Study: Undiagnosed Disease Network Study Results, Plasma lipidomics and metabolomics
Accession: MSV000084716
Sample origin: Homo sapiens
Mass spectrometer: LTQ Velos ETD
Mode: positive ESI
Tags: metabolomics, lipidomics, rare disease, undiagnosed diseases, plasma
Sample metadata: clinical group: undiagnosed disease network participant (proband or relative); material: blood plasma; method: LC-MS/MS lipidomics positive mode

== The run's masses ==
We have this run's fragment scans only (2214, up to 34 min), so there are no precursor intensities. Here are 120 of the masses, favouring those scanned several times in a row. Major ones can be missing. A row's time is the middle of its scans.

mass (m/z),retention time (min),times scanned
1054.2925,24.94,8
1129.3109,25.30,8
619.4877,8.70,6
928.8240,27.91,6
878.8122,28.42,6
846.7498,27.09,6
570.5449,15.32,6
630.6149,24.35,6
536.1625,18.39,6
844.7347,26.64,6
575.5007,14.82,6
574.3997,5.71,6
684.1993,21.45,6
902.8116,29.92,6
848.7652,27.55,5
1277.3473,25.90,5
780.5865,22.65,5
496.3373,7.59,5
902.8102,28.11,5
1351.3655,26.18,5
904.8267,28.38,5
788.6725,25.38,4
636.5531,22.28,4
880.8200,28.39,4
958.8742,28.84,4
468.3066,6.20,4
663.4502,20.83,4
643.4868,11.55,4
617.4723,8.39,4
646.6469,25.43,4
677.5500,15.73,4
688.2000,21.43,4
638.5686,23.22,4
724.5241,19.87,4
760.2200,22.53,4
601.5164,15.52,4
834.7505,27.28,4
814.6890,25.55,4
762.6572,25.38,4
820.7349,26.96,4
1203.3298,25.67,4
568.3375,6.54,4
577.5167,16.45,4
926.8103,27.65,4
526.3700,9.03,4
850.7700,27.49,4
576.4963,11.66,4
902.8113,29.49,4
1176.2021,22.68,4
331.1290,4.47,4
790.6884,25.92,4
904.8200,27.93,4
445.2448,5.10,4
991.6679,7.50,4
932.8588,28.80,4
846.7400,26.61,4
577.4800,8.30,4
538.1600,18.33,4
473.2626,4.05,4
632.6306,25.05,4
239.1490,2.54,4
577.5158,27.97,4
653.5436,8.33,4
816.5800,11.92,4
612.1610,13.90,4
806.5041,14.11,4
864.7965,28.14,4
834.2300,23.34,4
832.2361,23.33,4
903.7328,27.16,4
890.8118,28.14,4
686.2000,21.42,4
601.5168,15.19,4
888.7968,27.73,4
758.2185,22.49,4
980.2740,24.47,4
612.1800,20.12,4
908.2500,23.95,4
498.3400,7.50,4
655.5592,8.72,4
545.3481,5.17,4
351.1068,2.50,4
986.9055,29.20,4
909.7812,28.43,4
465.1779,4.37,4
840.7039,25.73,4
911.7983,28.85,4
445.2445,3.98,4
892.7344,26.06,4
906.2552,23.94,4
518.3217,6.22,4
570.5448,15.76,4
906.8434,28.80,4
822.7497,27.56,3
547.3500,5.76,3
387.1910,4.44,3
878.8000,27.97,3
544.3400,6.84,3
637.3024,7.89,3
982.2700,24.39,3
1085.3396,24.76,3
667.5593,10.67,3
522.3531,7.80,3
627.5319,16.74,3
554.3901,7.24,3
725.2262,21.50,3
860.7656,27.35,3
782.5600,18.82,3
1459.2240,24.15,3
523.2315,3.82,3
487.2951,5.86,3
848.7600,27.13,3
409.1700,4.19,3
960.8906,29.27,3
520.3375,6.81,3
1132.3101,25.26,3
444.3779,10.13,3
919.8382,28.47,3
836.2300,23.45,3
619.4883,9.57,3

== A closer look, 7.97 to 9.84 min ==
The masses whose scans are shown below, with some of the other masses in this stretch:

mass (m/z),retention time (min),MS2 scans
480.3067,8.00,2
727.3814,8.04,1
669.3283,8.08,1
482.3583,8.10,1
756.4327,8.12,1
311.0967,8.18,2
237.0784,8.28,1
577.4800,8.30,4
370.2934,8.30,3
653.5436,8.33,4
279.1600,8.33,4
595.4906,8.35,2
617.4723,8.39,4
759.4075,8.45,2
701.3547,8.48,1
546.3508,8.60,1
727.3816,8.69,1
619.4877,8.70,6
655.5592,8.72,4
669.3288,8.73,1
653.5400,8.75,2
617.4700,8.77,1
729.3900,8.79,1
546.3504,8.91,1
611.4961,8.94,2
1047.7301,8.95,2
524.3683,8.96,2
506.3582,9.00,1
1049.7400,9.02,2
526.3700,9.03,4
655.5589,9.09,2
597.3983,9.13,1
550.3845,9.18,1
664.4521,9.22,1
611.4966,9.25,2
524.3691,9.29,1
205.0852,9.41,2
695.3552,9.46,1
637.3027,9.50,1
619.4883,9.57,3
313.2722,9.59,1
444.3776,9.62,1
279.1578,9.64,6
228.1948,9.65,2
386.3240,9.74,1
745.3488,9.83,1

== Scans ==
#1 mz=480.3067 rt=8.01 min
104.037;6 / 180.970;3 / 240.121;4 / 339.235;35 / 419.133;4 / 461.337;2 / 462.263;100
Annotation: Composition C23H47NO7P+; not identified further. This scan alone may not settle the call. Much of the strong signal is not assigned to this ion.

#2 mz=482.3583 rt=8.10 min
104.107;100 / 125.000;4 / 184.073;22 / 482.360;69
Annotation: Probably LPC O-16:0, C24H52NO6P, as [M+H]+.
Annotated peaks: m/z 482.360 precursor; m/z 184.073 C5H15NO4P+; m/z 104.107 C5H14NO+

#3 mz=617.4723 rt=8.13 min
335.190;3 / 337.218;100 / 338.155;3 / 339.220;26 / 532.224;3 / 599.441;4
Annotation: Ion formula probably C36H66NaO6+. This scan alone may not settle the call.

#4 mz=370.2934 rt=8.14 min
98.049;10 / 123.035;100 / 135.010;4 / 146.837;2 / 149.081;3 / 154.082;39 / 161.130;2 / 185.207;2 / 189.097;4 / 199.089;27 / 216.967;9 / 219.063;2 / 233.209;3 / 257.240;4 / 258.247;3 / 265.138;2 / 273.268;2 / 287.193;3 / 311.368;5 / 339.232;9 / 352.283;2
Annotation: Ion formula probably C21H40NO4+. Much of the strong signal is not assigned to this ion.

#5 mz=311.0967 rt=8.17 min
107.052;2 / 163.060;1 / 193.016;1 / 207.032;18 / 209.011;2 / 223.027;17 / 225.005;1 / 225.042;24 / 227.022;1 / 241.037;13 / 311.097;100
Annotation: Reads as siloxane background ion.

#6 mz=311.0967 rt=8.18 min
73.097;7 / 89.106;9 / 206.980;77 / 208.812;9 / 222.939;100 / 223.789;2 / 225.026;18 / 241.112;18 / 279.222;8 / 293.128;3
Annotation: Reads as siloxane background ion. This scan alone may not settle the call.

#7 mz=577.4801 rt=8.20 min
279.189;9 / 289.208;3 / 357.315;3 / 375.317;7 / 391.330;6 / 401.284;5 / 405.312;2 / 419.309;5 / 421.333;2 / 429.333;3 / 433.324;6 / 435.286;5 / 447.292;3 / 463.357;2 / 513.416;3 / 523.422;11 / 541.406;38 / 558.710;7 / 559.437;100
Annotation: Composition C36H65O5+; not identified further. This scan alone may not settle the call. Much of the strong signal is not assigned to this ion.

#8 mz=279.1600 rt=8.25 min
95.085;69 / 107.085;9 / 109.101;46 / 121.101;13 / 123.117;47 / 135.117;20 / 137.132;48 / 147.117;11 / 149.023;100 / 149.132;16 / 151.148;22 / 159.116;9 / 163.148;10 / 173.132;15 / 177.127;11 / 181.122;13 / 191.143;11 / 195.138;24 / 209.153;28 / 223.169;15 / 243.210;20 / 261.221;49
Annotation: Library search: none. No confident formula. Small ions: 173.132 C13H17+, 163.148 C12H19+, 159.116 C12H15+, 151.148 C11H19+, 149.132 C11H17+, 147.117 C11H15+, 137.132 C10H17+, 135.117 C10H15+, 123.117 C9H15+, 121.101 C9H13+, 109.101 C8H13+, 107.085 C8H11+, 95.085 C7H11+.

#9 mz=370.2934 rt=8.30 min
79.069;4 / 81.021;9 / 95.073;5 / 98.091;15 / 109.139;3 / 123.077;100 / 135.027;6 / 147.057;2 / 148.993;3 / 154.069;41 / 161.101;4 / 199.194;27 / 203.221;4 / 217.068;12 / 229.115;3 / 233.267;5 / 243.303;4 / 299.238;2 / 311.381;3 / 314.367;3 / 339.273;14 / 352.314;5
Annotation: Ion formula probably C21H40NO4+. Much of the strong signal is not assigned to this ion.

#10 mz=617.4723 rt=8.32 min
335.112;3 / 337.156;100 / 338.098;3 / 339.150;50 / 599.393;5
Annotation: Ion formula probably C36H66NaO6+.

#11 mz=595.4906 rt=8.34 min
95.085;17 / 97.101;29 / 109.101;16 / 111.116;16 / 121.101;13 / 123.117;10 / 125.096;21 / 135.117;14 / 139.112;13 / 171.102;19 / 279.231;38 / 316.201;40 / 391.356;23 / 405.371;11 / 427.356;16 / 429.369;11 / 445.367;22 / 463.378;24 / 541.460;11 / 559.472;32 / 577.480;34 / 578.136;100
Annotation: Ion formula probably C36H67O6+. The call may need more than this one scan.
Annotated peaks: m/z 577.480 C36H65O5+ (loss of H2O); m/z 559.472 C36H63O4+ (loss of 2 H2O); m/z 541.460 C36H61O3+ (loss of 3 H2O); m/z 463.378 C29H51O4+; m/z 405.371 C27H49O2+; m/z 391.356 C26H47O2+; m/z 279.231 C18H31O2+; m/z 171.102 C9H15O3+; m/z 139.112 C9H15O+; m/z 135.117 C10H15+; m/z 125.096 C8H13O+; m/z 123.117 C9H15+; m/z 121.101 C9H13+; m/z 111.116 C8H15+; m/z 109.101 C8H13+; m/z 97.101 C7H13+; m/z 95.085 C7H11+

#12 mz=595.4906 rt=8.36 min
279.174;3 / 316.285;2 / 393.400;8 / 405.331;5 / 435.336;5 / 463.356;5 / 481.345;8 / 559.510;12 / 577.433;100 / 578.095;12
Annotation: Ion formula probably C36H67O6+. This scan alone may not settle the call. Much of the strong signal is not assigned to this ion.

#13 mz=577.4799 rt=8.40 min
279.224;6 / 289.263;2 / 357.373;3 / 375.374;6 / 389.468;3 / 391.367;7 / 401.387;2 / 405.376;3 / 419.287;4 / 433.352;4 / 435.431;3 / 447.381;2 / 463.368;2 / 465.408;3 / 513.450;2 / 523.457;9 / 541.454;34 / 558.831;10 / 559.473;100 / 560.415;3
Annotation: C36H65O5+; most likely C36H64O5 as [M+H]+. No structure assigned.

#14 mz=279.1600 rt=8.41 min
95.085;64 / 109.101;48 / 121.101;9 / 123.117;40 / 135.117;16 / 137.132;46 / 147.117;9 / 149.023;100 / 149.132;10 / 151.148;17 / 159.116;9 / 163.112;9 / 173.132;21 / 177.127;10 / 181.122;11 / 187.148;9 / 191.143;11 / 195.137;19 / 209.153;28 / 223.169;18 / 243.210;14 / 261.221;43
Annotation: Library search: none. Ranked ion formulas (unconfirmed): C13H27O4S+, score 0.24. Small ions: 173.132 C13H17+, 163.112 C11H15O+, 159.116 C12H15+, 151.148 C11H19+, 149.132 C11H17+, 147.117 C11H15+, 137.132 C10H17+, 135.117 C10H15+, 123.117 C9H15+, 121.101 C9H13+, 109.101 C8H13+, 95.085 C7H11+.

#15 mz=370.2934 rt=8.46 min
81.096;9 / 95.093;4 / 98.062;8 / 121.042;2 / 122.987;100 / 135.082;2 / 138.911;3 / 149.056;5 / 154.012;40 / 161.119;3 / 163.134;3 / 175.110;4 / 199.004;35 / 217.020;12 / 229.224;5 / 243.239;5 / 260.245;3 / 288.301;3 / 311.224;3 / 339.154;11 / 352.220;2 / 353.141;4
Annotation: Ion formula probably C21H40NO4+. This scan alone may not settle the call.

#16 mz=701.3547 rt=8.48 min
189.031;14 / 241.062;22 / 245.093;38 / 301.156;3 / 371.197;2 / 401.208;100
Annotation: Ion formula probably C35H59O10P2+.
Annotated peaks: m/z 401.208 C20H34O6P+; m/z 245.093 C11H18O4P+; m/z 241.062 C11H14O4P+; m/z 189.031 C7H10O4P+

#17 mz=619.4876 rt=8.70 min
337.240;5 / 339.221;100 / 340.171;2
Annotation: Ion formula probably C36H68NaO6+. This scan alone may not settle the call. Much of the strong signal is not assigned to this ion.

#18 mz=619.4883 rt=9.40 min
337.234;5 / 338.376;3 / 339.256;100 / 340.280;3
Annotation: Ion formula probably C36H68NaO6+. This scan alone may not settle the call.

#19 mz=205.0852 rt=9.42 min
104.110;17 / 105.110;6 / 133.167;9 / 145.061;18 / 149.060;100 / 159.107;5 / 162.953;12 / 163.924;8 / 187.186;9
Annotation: Ion formula probably C12H13O3+. This scan alone may not settle the call.
Possible structures for C12H12O3 [M+H]+ (probability): 2-methoxy-7-prop-1-en-2-yl-1-benzofuran-3-one, C=C(C)c1cccc2c1OC(OC)C2=O, p=0.06; Benzophomopsin A, CC1OC12C=Cc1cccc(O)c1CO2, p=0.04; (4-oxo-2,3-dihydro-1H-naphthalen-1-yl) acetate, CC(=O)OC1CCC(=O)c2ccccc21, p=0.03; other, p=0.87
Annotated peaks: m/z 149.060 C9H9O2+ (loss of C3H4O)

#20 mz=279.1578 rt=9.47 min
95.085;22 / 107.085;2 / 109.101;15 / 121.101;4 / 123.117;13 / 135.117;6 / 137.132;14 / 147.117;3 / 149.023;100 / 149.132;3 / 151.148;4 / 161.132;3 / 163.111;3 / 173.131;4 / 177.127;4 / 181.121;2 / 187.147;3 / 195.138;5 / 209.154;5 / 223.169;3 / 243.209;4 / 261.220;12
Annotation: C16H23O4+; most likely C16H22O4 as [M+H]+. No structure assigned. Class: Benzene and substituted derivatives.
Annotated peaks: m/z 195.138 C12H19O2+ (loss of C4H4O2); m/z 177.127 C12H17O+; m/z 151.148 C11H19+; m/z 149.023 C8H5O3+; m/z 137.132 C10H17+; m/z 135.117 C10H15+; m/z 123.117 C9H15+; m/z 121.101 C9H13+; m/z 109.101 C8H13+; m/z 95.085 C7H11+

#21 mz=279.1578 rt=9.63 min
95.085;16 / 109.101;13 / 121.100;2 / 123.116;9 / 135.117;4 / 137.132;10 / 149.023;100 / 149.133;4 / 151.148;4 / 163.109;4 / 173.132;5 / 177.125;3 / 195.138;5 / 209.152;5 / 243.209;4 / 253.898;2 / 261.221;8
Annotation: C16H23O4+; most likely C16H22O4 as [M+H]+. No structure assigned. Class: Benzene and substituted derivatives.
Annotated peaks: m/z 209.152 C13H21O2+ (loss of C3H2O2); m/z 195.138 C12H19O2+ (loss of C4H4O2); m/z 173.132 C13H17+; m/z 149.023 C8H5O3+; m/z 137.132 C10H17+; m/z 123.116 C9H15+; m/z 109.101 C8H13+; m/z 95.085 C7H11+

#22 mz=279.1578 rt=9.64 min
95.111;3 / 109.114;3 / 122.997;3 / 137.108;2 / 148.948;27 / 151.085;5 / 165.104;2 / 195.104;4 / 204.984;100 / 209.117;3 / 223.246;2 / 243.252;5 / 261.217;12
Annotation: Composition C16H23O4+; not identified further. This scan alone may not settle the call. Much of the strong signal is not assigned to this ion.

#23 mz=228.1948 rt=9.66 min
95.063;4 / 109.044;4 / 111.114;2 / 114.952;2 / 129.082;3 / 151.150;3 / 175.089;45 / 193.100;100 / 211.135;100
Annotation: Ion formula probably C13H26NO2+. This scan alone may not settle the call. Much of the strong signal is not assigned to this ion.

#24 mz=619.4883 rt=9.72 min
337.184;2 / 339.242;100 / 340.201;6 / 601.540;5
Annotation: Ion formula probably C36H68NaO6+. This scan alone may not settle the call. Much of the strong signal is not assigned to this ion.

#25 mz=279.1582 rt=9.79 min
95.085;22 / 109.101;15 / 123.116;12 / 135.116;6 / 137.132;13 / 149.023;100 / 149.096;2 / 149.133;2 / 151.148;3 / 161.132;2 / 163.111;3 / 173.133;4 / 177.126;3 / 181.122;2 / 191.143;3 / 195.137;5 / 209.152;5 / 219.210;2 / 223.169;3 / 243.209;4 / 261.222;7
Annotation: C16H23O4+; most likely C16H22O4 as [M+H]+. No structure assigned. Class: Benzene and substituted derivatives.
Annotated peaks: m/z 209.152 C13H21O2+ (loss of C3H2O2); m/z 195.137 C12H19O2+ (loss of C4H4O2); m/z 149.023 C8H5O3+; m/z 137.132 C10H17+; m/z 135.116 C10H15+; m/z 123.116 C9H15+; m/z 109.101 C8H13+; m/z 95.085 C7H11+

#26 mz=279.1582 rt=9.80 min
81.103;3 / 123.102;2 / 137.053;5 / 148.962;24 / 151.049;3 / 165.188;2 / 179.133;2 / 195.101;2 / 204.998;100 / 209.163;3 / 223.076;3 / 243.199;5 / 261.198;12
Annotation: Composition C16H23O4+; not identified further. This scan alone may not settle the call. Much of the strong signal is not assigned to this ion.

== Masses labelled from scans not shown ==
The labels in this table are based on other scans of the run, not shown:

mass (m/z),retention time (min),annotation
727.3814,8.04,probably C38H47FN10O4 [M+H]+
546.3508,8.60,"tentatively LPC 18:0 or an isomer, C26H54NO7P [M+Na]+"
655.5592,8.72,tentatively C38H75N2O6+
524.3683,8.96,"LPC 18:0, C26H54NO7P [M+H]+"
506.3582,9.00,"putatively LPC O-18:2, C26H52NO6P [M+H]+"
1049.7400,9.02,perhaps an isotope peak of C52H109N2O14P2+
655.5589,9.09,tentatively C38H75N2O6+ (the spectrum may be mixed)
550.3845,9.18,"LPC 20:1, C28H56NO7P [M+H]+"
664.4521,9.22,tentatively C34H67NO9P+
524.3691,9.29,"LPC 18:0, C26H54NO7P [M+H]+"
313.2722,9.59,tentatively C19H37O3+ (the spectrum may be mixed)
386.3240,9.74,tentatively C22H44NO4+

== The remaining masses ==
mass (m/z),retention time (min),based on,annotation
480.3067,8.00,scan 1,probably C23H47NO7P+ (the spectrum may be mixed)
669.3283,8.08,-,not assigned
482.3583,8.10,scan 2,"likely LPC O-16:0, C24H52NO6P [M+H]+"
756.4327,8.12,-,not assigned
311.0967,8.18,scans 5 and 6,probably a siloxane background ion
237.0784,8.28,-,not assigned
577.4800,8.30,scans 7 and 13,probably C36H64O5 [M+H]+
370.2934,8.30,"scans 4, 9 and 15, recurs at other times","tentatively C21H40NO4+ (the spectrum may be mixed) (perhaps background, or a peak's tail)"
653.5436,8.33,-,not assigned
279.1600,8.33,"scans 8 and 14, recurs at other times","not assigned (perhaps background, or a peak's tail)"
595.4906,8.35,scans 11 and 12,tentatively C36H67O6+
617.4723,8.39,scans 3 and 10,tentatively C36H66NaO6+
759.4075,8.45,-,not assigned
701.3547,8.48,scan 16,tentatively C35H59O10P2+
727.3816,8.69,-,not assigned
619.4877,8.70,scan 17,tentatively C36H68NaO6+ (the spectrum may be mixed)
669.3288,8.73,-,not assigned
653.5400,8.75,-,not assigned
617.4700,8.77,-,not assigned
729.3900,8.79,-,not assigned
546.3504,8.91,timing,probably [M+Na]+ of the molecule that gives 524.3683 (LPC 18:0)
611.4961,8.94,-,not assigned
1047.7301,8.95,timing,probably [2M+H]+ of the molecule that gives 524.3683 (LPC 18:0)
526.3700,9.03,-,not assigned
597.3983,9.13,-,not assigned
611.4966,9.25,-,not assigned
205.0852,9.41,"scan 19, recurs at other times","tentatively C12H13O3+ (perhaps background, or a peak's tail)"
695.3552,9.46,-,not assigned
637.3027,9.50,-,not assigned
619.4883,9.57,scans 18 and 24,tentatively C36H68NaO6+
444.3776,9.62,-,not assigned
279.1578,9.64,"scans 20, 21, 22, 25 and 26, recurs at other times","probably C16H22O4 [M+H]+ (perhaps background, or a peak's tail)"
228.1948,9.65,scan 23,tentatively C13H26NO2+ (the spectrum may be mixed)
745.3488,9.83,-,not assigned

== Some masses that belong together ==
- At 8.96 min, 3 masses probably come from one molecule, LPC 18:0 (C26H54NO7P): 524.3683 [M+H]+, 546.3504 [M+Na]+ and 1047.7301 [2M+H]+.